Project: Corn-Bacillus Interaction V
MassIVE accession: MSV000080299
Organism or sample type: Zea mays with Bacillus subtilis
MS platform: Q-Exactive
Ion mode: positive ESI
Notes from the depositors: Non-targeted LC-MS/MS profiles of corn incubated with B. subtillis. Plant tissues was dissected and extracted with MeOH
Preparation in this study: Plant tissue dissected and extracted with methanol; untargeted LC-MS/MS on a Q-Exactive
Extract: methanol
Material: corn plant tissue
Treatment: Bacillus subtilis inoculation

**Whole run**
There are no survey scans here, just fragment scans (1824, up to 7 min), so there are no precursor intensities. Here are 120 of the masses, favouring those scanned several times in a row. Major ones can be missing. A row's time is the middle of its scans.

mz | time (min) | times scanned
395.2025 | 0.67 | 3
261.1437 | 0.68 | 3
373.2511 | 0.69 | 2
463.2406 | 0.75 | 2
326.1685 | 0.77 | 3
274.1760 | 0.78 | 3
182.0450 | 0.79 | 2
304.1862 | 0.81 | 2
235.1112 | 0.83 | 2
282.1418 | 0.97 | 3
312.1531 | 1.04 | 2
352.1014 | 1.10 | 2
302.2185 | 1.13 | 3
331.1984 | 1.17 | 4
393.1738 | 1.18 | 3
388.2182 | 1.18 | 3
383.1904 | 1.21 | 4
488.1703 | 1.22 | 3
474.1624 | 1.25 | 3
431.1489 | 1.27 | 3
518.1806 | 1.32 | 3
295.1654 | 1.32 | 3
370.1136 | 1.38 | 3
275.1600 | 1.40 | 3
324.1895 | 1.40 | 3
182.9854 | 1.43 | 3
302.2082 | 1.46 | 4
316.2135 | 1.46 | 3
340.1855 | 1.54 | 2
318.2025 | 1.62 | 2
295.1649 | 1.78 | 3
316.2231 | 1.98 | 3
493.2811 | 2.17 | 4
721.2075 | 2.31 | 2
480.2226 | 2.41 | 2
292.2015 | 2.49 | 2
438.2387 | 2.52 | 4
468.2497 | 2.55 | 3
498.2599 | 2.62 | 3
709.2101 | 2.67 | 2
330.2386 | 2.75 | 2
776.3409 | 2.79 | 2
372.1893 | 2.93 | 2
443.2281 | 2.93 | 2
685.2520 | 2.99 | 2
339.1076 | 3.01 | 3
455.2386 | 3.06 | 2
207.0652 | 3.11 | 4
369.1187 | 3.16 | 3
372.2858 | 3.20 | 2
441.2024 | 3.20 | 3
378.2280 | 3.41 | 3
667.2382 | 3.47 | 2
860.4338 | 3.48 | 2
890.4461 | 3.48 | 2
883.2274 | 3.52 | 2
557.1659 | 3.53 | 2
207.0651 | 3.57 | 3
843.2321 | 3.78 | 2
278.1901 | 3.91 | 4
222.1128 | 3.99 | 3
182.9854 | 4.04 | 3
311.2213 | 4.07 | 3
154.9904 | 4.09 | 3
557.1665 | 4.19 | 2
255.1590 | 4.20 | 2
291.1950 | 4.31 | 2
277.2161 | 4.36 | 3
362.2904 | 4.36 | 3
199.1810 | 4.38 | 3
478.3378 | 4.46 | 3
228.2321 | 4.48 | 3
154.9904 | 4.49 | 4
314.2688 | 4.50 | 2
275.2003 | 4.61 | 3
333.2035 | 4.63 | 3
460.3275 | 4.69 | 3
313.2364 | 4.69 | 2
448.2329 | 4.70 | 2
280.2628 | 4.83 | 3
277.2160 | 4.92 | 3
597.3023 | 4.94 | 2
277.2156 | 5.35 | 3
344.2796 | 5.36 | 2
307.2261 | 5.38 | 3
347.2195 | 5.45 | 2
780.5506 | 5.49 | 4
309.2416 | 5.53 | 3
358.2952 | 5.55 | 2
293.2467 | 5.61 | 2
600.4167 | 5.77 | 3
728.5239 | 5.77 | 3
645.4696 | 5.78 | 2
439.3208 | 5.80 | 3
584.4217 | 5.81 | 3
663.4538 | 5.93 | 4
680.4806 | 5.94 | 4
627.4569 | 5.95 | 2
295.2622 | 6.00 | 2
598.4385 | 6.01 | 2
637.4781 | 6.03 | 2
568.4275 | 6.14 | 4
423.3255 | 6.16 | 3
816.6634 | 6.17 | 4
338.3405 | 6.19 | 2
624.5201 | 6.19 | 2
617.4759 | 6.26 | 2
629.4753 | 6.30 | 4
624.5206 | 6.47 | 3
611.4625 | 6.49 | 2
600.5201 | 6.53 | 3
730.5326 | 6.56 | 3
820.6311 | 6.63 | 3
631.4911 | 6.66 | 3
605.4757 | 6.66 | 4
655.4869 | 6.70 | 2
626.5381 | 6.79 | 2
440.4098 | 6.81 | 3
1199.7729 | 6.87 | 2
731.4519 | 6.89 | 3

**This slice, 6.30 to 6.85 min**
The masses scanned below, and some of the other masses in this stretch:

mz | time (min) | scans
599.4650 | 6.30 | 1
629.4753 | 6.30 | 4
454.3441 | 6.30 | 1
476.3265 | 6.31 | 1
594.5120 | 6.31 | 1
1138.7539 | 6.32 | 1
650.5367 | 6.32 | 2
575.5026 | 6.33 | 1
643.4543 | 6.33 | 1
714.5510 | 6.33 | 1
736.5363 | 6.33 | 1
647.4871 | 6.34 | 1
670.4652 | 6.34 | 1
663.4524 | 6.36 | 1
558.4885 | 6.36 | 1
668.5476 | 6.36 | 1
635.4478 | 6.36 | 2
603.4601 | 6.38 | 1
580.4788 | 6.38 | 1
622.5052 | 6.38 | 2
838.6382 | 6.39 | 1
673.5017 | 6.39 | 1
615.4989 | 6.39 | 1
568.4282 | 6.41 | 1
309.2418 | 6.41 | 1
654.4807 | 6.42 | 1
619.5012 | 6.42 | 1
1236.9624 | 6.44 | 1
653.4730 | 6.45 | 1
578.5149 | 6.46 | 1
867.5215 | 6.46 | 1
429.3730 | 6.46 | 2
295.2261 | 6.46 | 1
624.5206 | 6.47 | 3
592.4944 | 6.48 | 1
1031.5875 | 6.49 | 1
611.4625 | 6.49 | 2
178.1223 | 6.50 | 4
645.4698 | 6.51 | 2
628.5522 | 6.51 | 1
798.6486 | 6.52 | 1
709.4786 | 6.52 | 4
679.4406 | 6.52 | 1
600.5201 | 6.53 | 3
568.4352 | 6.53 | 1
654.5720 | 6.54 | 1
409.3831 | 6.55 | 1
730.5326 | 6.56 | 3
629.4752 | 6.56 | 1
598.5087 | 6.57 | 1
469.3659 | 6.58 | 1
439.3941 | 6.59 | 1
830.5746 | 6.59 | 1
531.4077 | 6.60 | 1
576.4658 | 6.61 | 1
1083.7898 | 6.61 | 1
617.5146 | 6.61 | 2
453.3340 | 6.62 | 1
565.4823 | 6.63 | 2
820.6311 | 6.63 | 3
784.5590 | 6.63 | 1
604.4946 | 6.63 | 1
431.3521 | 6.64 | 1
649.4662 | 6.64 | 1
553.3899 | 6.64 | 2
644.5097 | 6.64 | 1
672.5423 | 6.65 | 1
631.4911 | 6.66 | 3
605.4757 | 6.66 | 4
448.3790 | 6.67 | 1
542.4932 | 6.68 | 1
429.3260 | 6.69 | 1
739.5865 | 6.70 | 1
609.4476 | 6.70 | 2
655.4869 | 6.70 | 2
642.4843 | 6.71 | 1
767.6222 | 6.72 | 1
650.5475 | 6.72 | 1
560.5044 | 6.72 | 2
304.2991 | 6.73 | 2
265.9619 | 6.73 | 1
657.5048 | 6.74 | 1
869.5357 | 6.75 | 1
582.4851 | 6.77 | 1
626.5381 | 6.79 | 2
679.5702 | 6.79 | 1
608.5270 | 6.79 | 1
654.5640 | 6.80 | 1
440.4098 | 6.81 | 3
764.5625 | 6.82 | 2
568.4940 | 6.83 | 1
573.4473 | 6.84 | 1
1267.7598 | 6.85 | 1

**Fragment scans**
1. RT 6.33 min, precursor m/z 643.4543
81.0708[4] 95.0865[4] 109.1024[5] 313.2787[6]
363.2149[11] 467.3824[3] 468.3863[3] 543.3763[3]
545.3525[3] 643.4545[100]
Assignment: Best ion formula, uncertain: C37H64NaO7+. This ion alone may not settle the call.

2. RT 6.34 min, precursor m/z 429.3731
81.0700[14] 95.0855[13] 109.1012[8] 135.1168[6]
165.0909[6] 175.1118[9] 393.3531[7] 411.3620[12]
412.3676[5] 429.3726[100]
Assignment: Ion C29H49O2+, likely [M+H]+ of C29H48O2; structure open. Likely class: Steroids and steroid derivatives.
Candidates for C29H48O2 [M+H]+, with the chance of each: CCC(CCC(C)C1CCC2C3C(=O)C=C4CC(O)CCC4(C)C3CCC12C)C(C)C: 46% | Stigmastane-3,6-dione, CCC(CCC(C)C1CCC2C3CC(=O)C4CC(=O)CCC4(C)C3CCC12C)C(C)C: 8% | CCC(CCC(C)C1CCC2C3C(C=O)=C4CC(O)CCC4(C)C3CCC12C)C(C)C: 4% | CCC(CCC(C)C1CCC2C3C(=O)C(=O)C4CCCCC4(C)C3CCC12C)C(C)C: 3% | none of these: 39%
Assigned peaks: 429.3726: precursor | 411.3620: C29H47O+ | 393.3531: C29H45+ | 175.1118: C12H15O+ | 165.0909: C10H13O2+ | 135.1168: C10H15+ | 109.1012: C8H13+ | 95.0855: C7H11+ | 81.0700: C6H9+

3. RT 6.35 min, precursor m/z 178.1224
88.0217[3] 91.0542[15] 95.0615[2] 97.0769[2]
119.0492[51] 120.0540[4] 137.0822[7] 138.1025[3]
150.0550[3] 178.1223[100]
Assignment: Composition C11H16NO+; not identified further.
Assigned peaks: 178.1223: precursor | 119.0492: C8H7O+ | 91.0542: C7H7+

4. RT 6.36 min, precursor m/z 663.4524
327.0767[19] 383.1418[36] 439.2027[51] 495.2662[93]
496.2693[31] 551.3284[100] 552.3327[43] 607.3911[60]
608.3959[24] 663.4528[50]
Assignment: C42H63O4P, seen as [M+H]+. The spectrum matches Tris(2,4-di-tert-butylphenyl)phosphate, P(=O)(Oc1ccc(C(C)(C)C)cc1C(C)(C)C)(Oc1ccc(C(C)(C)C)cc1C(C)(C)C)Oc1ccc(C(C)(C)C)cc1C(C)(C)C (MSI level 2). (Organic acids and derivatives > Organic phosphoric acids and derivatives).
Assigned peaks: 663.4528: precursor | 607.3911: C38H56O4P+ | 551.3284: C34H48O4P+ | 495.2662: C30H40O4P+ | 439.2027: C26H32O4P+ | 383.1418: C22H24O4P+ | 327.0767: C18H16O4P+

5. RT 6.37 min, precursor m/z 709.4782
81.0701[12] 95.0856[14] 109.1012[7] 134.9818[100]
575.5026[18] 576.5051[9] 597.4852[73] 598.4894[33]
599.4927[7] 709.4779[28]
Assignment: Ion C38H71NaO8P+, likely [M+Na]+ of C38H71O8P; structure open. Likely class: Glycerophospholipids.
Assigned peaks: 709.4779: precursor | 134.9818: CH5NaO4P+ | 109.1012: C8H13+ | 95.0856: C7H11+ | 81.0701: C6H9+

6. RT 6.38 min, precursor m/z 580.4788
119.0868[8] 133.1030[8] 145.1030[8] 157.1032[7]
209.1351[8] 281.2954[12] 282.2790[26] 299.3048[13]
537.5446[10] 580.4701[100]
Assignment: Formula: undetermined. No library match.

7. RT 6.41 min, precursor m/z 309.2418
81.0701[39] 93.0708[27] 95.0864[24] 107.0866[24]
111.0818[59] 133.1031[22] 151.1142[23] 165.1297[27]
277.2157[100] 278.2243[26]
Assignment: Composition C19H33O3+; not identified further.
Assigned peaks: 278.2243: C18H30O2+• | 277.2157: C18H29O2+ | 107.0866: C8H11+ | 95.0864: C7H11+ | 93.0708: C7H9+ | 81.0701: C6H9+

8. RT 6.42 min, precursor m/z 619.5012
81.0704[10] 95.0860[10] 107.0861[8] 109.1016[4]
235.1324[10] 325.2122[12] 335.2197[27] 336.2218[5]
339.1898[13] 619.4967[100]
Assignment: Small ions: 109.1016 C8H13+, 107.0861 C8H11+, 95.0860 C7H11+, 81.0704 C6H9+. Candidate ion formulas, none certain: C37H67N2O5+, score 0.08. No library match.

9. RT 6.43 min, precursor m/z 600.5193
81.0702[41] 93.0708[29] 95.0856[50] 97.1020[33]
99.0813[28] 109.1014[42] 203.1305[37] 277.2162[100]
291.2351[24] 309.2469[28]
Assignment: Composition C35H70NO6+; not identified further.
Assigned peaks: 309.2469: C22H31N+• | 277.2162: C18H29O2+ | 203.1305: C13H17NO+• | 109.1014: C8H13+ | 99.0813: C6H11O+ | 97.1020: C7H13+ | 95.0856: C7H11+ | 93.0708: C7H9+ | 81.0702: C6H9+

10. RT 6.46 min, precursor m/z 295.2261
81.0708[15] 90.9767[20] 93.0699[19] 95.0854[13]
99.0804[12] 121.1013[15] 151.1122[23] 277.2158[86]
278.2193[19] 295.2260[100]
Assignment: Composition C18H31O3+; not identified further.
Assigned peaks: 295.2260: precursor | 277.2158: C18H29O2+ | 151.1122: C10H15O+ | 121.1013: C9H13+ | 99.0804: C6H11O+ | 95.0854: C7H11+ | 93.0699: C7H9+ | 81.0708: C6H9+

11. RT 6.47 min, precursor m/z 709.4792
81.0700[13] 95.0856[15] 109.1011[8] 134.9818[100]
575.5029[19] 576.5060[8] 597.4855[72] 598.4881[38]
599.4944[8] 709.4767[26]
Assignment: Ion C38H71NaO8P+, likely [M+Na]+ of C38H71O8P; structure open. Likely class: Glycerophospholipids.
Assigned peaks: 709.4767: precursor | 134.9818: CH5NaO4P+ | 109.1011: C8H13+ | 95.0856: C7H11+ | 81.0700: C6H9+

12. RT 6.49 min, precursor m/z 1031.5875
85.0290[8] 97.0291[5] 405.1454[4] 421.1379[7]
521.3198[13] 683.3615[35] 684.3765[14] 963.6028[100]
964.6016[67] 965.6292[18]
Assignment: Small ions: 97.0291 C5H5O2+, 85.0290 C4H5O2+. Formula: undetermined. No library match.

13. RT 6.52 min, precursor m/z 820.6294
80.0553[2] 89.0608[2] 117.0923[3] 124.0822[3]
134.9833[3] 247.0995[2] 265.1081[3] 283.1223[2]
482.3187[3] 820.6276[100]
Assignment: Composition C46H87NNaO9+; not identified further. This ion alone may not settle the call.
Assigned peaks: 820.6276: precursor | 283.1223: C17H17NO3+• | 265.1081: C14H17O5+ | 247.0995: C17H13NO+•

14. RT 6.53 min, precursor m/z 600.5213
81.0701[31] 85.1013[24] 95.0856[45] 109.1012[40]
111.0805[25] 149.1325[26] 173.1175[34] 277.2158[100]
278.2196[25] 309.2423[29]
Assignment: Ion C35H70NO6+, likely [M+NH4]+ of C35H66O6; structure open. A better scan would help confirm this.
Assigned peaks: 309.2423: C19H33O3+ | 277.2158: C18H29O2+ | 173.1175: C9H17O3+ | 149.1325: C11H17+ | 111.0805: C7H11O+ | 109.1012: C8H13+ | 95.0856: C7H11+ | 85.1013: C6H13+ | 81.0701: C6H9+

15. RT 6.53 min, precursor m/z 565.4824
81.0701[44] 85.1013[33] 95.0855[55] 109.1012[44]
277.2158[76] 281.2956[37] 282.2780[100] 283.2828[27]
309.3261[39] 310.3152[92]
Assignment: Small ions: 109.1012 C8H13+, 95.0855 C7H11+, 85.1013 C6H13+, 81.0701 C6H9+. Formula: undetermined. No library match.

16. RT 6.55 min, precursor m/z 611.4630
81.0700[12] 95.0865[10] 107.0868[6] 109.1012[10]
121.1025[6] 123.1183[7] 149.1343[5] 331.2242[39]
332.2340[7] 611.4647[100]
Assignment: Small ions: 109.1012 C8H13+, 95.0865 C7H11+, 81.0700 C6H9+. Formula: undetermined. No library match.

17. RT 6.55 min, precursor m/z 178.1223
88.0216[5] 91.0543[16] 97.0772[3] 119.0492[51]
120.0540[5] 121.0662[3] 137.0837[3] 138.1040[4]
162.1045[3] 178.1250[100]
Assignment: Neutral losses: C3H9N to 119.0492. Candidate ion formulas, none certain: C11H16NO+, score 0.68. The first would be C11H15NO as [M+H]+. Under C11H16NO+: fragments: 119.0492 C8H7O+, 91.0543 C7H7+. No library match.

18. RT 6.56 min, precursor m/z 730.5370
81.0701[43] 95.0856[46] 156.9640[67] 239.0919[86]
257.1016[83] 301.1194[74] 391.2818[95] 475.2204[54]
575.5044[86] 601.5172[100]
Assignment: [M+H]+ of C40H76NO8P; a weak lead is PE-NMe(14:1(9Z)/20:1(11Z)), CCCCC=CCCCCCCCC(=O)OCC(COP(=O)(O)OCCNC)OC(=O)CCCCCCCCCC=CCCCCCCCC or something close to it. Likely class: Glycerophospholipids.
Assigned peaks: 601.5172: C39H69O4+ | 575.5044: C37H67O4+ | 391.2818: C24H39O4+ | 301.1194: C14H22O5P+ | 239.0919: C12H15O5+ | 95.0856: C7H11+ | 81.0701: C6H9+

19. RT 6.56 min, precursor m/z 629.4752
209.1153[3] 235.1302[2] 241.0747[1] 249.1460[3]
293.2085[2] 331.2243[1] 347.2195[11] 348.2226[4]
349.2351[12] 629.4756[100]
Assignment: Best ion formula, uncertain: C37H66NaO6+.
Assigned peaks: 629.4756: precursor | 331.2243: C19H32NaO3+ | 293.2085: C16H30NaO3+ | 249.1460: C13H22NaO3+ | 235.1302: C12H20NaO3+ | 209.1153: C10H18NaO3+

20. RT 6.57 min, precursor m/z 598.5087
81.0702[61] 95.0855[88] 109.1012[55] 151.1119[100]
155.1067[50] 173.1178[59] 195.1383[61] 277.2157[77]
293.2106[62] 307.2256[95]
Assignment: Small ions: 109.1012 C8H13+, 95.0855 C7H11+, 81.0702 C6H9+. Formula: undetermined. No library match.

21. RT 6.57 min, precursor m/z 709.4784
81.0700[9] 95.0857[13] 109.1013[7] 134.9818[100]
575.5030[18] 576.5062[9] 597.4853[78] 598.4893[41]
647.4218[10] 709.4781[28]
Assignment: Ion C38H71NaO8P+, likely [M+Na]+ of C38H71O8P; structure open. Likely class: Glycerophospholipids.
Assigned peaks: 709.4781: precursor | 134.9818: CH5NaO4P+ | 109.1013: C8H13+ | 95.0857: C7H11+ | 81.0700: C6H9+

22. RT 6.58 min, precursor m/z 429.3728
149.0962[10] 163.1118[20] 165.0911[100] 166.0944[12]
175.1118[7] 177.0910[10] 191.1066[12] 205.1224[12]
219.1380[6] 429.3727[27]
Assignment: Composition C29H49O2+; not identified further. Likely class: Prenol lipids.
Assigned peaks: 429.3727: precursor | 219.1380: C14H19O2+ | 205.1224: C13H17O2+ | 191.1066: C12H15O2+ | 177.0910: C11H13O2+ | 175.1118: C12H15O+ | 165.0911: C10H13O2+ | 163.1118: C11H15O+ | 149.0962: C10H13O+

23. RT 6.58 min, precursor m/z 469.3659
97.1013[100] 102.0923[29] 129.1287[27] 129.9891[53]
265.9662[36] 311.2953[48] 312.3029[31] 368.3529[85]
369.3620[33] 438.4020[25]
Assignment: Small ions: 102.0923 C5H12NO+, 97.1013 C7H13+. Formula: undetermined. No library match.

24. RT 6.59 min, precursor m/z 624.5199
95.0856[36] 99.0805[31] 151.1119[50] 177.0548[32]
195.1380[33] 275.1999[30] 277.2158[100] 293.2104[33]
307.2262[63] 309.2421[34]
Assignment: Best ion formula, uncertain: C37H70NO6+.
Candidates for C37H66O6 [M+NH4]+, with the chance of each: CCCCCCCCC=CCCCCCCCC(=O)OC(C=CC(O)CCCCC)C(=O)CCCCCCCC(=O)OC (in silico): 10% | none of these: 90%
Assigned peaks: 309.2421: C19H33O3+ | 307.2262: C19H31O3+ | 293.2104: C18H29O3+ | 277.2158: C18H29O2+ | 275.1999: C18H27O2+ | 195.1380: C12H19O2+ | 177.0548: C10H9O3+ | 151.1119: C10H15O+ | 99.0805: C6H11O+ | 95.0856: C7H11+

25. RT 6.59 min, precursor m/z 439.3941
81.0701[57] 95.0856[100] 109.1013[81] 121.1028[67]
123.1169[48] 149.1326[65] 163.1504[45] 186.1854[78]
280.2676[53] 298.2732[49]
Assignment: Best ion formula, uncertain: C31H51O+.
Assigned peaks: 149.1326: C11H17+ | 123.1169: C9H15+ | 109.1013: C8H13+ | 95.0856: C7H11+ | 81.0701: C6H9+

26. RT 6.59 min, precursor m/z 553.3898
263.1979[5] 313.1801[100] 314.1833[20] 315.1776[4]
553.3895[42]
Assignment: Ion C30H58NaO5S+, likely [M+Na]+ of C30H58O5S; structure open.
Candidates for C30H58O5S [M+Na]+, with the chance of each: Didodecyl 3,3'-sulphinylbispropionate, CCCCCCCCCCCCOC(=O)CC[S+]([O-])CCC(=O)OCCCCCCCCCCCC: 37% | none of these: 63%
Assigned peaks: 553.3895: precursor | 313.1801: C15H30NaO3S+ | 263.1979: C15H28NaO2+

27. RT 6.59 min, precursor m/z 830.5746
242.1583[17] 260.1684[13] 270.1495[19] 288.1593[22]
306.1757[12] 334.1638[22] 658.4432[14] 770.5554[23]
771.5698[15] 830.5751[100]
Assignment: Neutral losses: C2H4O2 to 770.5554. Formula: undetermined. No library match.

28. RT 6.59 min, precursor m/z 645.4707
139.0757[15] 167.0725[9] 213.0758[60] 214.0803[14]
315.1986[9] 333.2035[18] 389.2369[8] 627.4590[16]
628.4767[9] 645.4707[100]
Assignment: Best ion formula, uncertain: C37H66NaO7+. A better scan would help confirm this.
Candidates for C37H66O7 [M+Na]+, with the chance of each: Bullatacin, CCCCCCCCCCC(O)C1CCC(C2CCC(C(O)CCCCCCCCCCC(O)CC3=CC(C)OC3=O)O2)O1: 18% | Squamocin, CCCCCCC(O)CCCC(O)C1CCC(C2CCC(C(O)CCCCCCCCCCCCC3=CC(C)OC3=O)O2)O1: 7% | Bullatacinone, CCCCCCCCCCC(O)C1CCC(C2CCC(C(O)CCCCCCCCCCC3CC(CC(C)=O)C(=O)O3)O2)O1: 4% | none of these: 71%
Assigned peaks: 645.4707: precursor | 627.4590: C37H64NaO6+ | 333.2035: C18H30NaO4+ | 213.0758: C10H13O5+ | 139.0757: C8H11O2+

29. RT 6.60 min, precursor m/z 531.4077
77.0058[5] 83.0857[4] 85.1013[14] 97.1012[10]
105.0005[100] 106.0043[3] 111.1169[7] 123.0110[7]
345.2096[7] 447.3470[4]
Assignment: Appears at about the same time as scan 26, and together they fit one molecule, C30H58O5S, as [M+Na]+ there and [M+H]+ here. The ion is then C30H59O5S+.
Candidates for C30H58O5S [M+H]+, with the chance of each: Didodecyl 3,3'-sulphinylbispropionate, CCCCCCCCCCCCOC(=O)CC[S+]([O-])CCC(=O)OCCCCCCCCCCCC: 44% | CCCCCCCCCCCCOC(=O)CCSCCC(=O)OCCCCCCC(O)CCCCC: 4% | CCCCCCCCCCCCOC(=O)CCSCC(O)C(=O)OCCCCCCCCCCCC: 3% | CCCCCCCCCCCCOC(=O)CCSCCC(=O)OCCCCCCCCCCCCO (in silico): 3% | none of these: 46%
Assigned peaks: 345.2096: C18H33O4S+ | 123.0110: C3H7O3S+ | 111.1169: C8H15+ | 105.0005: C3H5O2S+ | 97.1012: C7H13+ | 85.1013: C6H13+ | 77.0058: C2H5OS+

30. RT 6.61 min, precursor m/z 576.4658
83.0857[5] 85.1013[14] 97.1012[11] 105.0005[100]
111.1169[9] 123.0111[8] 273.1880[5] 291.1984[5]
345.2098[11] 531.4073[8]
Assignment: Ion C32H66NO5S+, likely [M+NH4]+ of C32H62O5S; structure open. Likely class: Carboxylic acids and derivatives.
Candidates for C32H62O5S [M+NH4]+, with the chance of each: CCCCCCCCCCCCCCOC(=O)CCS(=O)CCC(=O)OCCCCCCCCCCCC (in silico): 19% | none of these: 81%
Assigned peaks: 531.4073: C30H59O5S+ | 291.1984: C15H31O3S+ | 273.1880: C15H29O2S+ | 123.0111: C3H7O3S+ | 111.1169: C8H15+ | 105.0005: C3H5O2S+ | 97.1012: C7H13+ | 85.1013: C6H13+ | 83.0857: C6H11+

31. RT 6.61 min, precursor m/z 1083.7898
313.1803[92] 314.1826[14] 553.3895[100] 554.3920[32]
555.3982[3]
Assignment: Appears at about the same time as scan 26, and together they fit one molecule, C30H58O5S, as [M+Na]+ there and [2M+Na]+ here. So this ion is probably C60H116NaO10S2+.

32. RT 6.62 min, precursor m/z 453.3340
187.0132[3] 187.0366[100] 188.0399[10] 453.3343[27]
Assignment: Composition C28H46NaO3+; not identified further. This ion alone may not settle the call.
Assigned peaks: 453.3343: precursor | 187.0366: C9H8NaO3+

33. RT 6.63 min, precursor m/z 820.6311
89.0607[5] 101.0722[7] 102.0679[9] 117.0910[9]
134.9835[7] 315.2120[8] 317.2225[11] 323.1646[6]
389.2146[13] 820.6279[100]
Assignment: Probably HexCer 40:2;O3, C46H87NO9, as [M+Na]+. This ion alone may not settle the call.
Assigned peaks: 820.6279: precursor | 323.1646: C21H23O3+ | 117.0910: C6H13O2+

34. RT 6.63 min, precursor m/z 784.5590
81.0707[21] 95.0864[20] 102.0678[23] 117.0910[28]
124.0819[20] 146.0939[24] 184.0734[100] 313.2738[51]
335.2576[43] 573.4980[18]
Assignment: Small ions: 95.0864 C7H11+, 81.0707 C6H9+. Formula: undetermined. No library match.

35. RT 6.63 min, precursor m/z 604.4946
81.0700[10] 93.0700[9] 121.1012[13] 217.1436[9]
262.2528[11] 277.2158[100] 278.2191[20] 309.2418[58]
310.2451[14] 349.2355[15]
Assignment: Best ion formula, uncertain: C37H66NO5+.
Assigned peaks: 349.2355: C21H33O4+ | 309.2418: C19H33O3+ | 277.2158: C18H29O2+ | 262.2528: C18H32N+ | 217.1436: C11H21O4+ | 121.1012: C9H13+ | 93.0700: C7H9+ | 81.0700: C6H9+

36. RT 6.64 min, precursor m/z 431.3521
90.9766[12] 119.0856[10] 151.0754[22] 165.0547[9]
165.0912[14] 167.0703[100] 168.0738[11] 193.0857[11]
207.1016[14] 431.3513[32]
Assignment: Composition C28H47O3+; not identified further.
Candidates for C28H46O3 [M+H]+, with the chance of each: CC(=CCC1=C(O)C(C)=C(C)C(=O)C1=O)CCCC(C)CCCC(C)CCCC(C)C: 12% | CC1=C(C)C2=C(CCC(C)(CCCC(C)CCCC(C)CCCC(C)C)O2)C(=O)C1=O: 3% | Cc1c(O)cc2c(c1C)OC(C)(CCCC(C)CCCC(C)CCCC(C)C)CC2=O: 3% | none of these: 82%
Assigned peaks: 431.3513: precursor | 207.1016: C12H15O3+ | 193.0857: C11H13O3+ | 167.0703: C9H11O3+ | 165.0912: C10H13O2+ | 165.0547: C9H9O3+ | 151.0754: C9H11O2+ | 119.0856: C9H11+

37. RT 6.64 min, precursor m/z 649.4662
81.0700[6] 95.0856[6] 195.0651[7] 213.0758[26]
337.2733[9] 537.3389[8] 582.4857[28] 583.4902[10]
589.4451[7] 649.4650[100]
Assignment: Ion C36H66NaO8+, likely [M+Na]+ of C36H66O8; structure open. Likely class: Carboxylic acids and derivatives. A better scan would help confirm this.
Assigned peaks: 649.4650: precursor | 589.4451: C34H62NaO6+ | 537.3389: C28H50NaO8+ | 213.0758: C10H13O5+ | 195.0651: C10H11O4+ | 95.0856: C7H11+ | 81.0700: C6H9+

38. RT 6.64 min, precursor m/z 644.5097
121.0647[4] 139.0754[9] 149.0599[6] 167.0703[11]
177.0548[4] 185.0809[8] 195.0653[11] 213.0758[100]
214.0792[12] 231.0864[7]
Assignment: Elutes with scan 37, and together they fit one molecule, C36H66O8, as [M+Na]+ there and [M+NH4]+ here. So this ion is probably C36H70NO8+.
Assigned peaks: 231.0864: C10H15O6+ | 213.0758: C10H13O5+ | 195.0653: C10H11O4+ | 185.0809: C9H13O4+ | 177.0548: C10H9O3+ | 167.0703: C9H11O3+ | 149.0599: C9H9O2+ | 139.0754: C8H11O2+ | 121.0647: C8H9O+

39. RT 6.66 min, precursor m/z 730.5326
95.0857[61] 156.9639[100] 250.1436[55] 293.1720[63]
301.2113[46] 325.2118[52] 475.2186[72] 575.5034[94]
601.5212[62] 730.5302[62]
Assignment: Small ions: 95.0857 C7H11+. Formula: undetermined. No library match.

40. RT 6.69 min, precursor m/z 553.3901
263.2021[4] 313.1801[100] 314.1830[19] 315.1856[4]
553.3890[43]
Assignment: Ion C30H58NaO5S+, likely [M+Na]+ of C30H58O5S; structure open.
Candidates for C30H58O5S [M+Na]+, with the chance of each: Didodecyl 3,3'-sulphinylbispropionate, CCCCCCCCCCCCOC(=O)CC[S+]([O-])CCC(=O)OCCCCCCCCCCCC: 37% | none of these: 63%
Assigned peaks: 553.3890: precursor | 313.1801: C15H30NaO3S+

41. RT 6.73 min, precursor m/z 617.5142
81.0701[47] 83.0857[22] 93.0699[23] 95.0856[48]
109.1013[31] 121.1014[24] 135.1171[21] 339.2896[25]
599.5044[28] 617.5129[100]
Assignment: Best ion formula, uncertain: C39H69O5+.
Assigned peaks: 617.5129: precursor | 599.5044: C39H67O4+ | 339.2896: C21H39O3+ | 135.1171: C10H15+ | 121.1014: C9H13+ | 109.1013: C8H13+ | 95.0856: C7H11+ | 93.0699: C7H9+ | 83.0857: C6H11+ | 81.0701: C6H9+

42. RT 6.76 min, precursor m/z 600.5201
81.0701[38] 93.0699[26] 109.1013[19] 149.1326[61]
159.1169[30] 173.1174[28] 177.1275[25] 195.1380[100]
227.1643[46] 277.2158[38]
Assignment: Best ion formula, uncertain: C35H70NO6+.
Assigned peaks: 277.2158: C18H29O2+ | 227.1643: C13H23O3+ | 195.1380: C12H19O2+ | 177.1275: C12H17O+ | 173.1174: C9H17O3+ | 159.1169: C12H15+ | 149.1326: C11H17+ | 109.1013: C8H13+ | 93.0699: C7H9+ | 81.0701: C6H9+

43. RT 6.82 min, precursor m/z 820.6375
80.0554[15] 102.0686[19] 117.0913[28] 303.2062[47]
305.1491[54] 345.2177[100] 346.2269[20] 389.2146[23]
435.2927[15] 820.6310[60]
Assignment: Formula: undetermined. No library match.

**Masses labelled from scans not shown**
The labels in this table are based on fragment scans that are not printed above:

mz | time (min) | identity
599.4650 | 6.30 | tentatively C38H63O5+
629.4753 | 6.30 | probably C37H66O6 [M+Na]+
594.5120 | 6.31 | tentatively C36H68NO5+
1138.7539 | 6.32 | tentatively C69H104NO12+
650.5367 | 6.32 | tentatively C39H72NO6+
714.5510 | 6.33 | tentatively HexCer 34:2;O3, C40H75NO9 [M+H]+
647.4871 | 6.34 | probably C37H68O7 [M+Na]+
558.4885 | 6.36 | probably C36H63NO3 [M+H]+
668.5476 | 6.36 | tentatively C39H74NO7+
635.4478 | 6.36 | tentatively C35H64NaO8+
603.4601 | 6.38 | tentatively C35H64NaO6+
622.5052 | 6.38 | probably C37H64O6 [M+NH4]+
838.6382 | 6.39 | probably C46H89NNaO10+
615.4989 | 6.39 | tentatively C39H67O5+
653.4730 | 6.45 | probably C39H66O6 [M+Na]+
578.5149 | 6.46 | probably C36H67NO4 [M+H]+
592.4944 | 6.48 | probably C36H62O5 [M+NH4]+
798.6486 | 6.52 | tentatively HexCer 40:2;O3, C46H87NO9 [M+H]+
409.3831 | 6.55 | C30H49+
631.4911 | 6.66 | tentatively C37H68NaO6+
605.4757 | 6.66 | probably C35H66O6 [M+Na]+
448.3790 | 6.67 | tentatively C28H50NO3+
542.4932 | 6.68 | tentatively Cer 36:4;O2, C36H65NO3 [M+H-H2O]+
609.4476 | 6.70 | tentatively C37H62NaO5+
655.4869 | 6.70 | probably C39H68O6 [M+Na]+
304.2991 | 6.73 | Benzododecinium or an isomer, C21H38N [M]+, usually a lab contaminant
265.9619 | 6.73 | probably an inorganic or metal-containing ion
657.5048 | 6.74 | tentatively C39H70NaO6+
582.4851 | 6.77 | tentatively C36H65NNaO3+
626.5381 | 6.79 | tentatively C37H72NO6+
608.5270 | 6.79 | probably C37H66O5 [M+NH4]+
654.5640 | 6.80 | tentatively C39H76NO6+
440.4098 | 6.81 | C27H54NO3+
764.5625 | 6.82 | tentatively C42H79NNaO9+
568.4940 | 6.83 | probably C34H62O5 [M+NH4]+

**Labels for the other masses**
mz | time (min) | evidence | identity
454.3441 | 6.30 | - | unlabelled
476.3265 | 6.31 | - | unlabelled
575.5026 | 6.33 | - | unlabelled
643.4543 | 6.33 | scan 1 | tentatively C37H64NaO7+
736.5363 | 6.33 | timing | probably [M+Na]+ of the molecule that gives 714.5510 (tentatively HexCer 34:2;O3)
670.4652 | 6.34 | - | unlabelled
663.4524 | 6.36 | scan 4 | putatively Tris(2,4-di-tert-butylphenyl)phosphate, C42H63O4P [M+H]+, usually a lab contaminant
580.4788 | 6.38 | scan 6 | unlabelled
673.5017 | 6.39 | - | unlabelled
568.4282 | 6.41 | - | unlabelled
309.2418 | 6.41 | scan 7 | C19H33O3+
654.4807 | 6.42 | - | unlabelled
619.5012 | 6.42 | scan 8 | unlabelled
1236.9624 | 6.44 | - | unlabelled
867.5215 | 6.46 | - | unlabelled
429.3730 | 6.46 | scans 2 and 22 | probably C29H48O2 [M+H]+
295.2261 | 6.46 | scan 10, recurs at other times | C18H31O3+ (perhaps background, or a peak's tail)
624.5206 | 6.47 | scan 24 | tentatively C37H70NO6+
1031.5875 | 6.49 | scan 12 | unlabelled
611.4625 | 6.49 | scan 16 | unlabelled
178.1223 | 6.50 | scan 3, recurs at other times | C11H16NO+ (perhaps background, or a peak's tail)
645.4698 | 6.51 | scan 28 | tentatively C37H66NaO7+
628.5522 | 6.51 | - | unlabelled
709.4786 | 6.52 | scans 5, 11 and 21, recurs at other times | probably C38H71O8P [M+Na]+ (perhaps background, or a peak's tail)
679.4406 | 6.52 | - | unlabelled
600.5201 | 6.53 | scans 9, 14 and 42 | probably C35H66O6 [M+NH4]+
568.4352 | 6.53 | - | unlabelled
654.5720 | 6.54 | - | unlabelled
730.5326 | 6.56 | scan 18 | tentatively PE-NMe(14:1(9Z)/20:1(11Z)) or an isomer, C40H76NO8P [M+H]+
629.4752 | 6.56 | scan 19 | tentatively C37H66NaO6+
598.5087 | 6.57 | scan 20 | unlabelled
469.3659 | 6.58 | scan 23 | unlabelled
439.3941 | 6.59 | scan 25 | tentatively C31H51O+
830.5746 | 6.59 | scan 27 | unlabelled
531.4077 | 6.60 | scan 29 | probably C30H58O5S [M+H]+
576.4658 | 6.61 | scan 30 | probably C32H62O5S [M+NH4]+
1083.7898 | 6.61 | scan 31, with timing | probably [2M+Na]+ of the molecule that gives 531.4077 (C30H58O5S)
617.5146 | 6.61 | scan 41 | tentatively C39H69O5+
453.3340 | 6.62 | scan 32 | probably C28H46NaO3+
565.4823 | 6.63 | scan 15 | unlabelled
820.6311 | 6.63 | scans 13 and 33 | likely HexCer 40:2;O3, C46H87NO9 [M+Na]+
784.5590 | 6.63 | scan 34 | unlabelled
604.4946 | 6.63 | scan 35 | tentatively C37H66NO5+
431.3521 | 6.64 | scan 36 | C28H47O3+
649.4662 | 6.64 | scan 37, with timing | probably [M+Na]+ of the molecule that gives 644.5097 (C36H66O8)
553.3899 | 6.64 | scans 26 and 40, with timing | probably [M+Na]+ of the molecule that gives 531.4077 (C30H58O5S)
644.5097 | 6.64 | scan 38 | probably C36H66O8 [M+NH4]+
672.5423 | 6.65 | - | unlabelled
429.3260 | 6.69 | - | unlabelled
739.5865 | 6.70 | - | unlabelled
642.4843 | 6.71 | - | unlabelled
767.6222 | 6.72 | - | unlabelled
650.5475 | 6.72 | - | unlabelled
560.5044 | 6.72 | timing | probably [M+H]+ of the molecule that gives 542.4932 (tentatively Cer 36:4;O2)
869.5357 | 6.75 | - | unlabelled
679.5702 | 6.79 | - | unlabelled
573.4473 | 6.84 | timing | probably [M+Na]+ of the molecule that gives 568.4940 (C34H62O5)
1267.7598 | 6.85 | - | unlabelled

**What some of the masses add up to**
- At 6.33 min, 2 masses probably come from one molecule, tentatively HexCer 34:2;O3 (C40H75NO9): 714.5510 [M+H]+ and 736.5363 [M+Na]+.
- At 6.60 min, 3 masses probably come from one molecule, C30H58O5S: 531.4077 [M+H]+, 553.3899 [M+Na]+ and 1083.7898 [2M+Na]+.
- At 6.64 min, 2 masses probably come from one molecule, C36H66O8: 644.5097 [M+NH4]+ and 649.4662 [M+Na]+.
- At 6.68 min, 2 masses probably come from one molecule, tentatively Cer 36:4;O2 (C36H65NO3): 542.4932 [M+H-H2O]+ and 560.5044 [M+H]+.
- At 6.83 min, 2 masses probably come from one molecule, C34H62O5: 568.4940 [M+NH4]+ and 573.4473 [M+Na]+.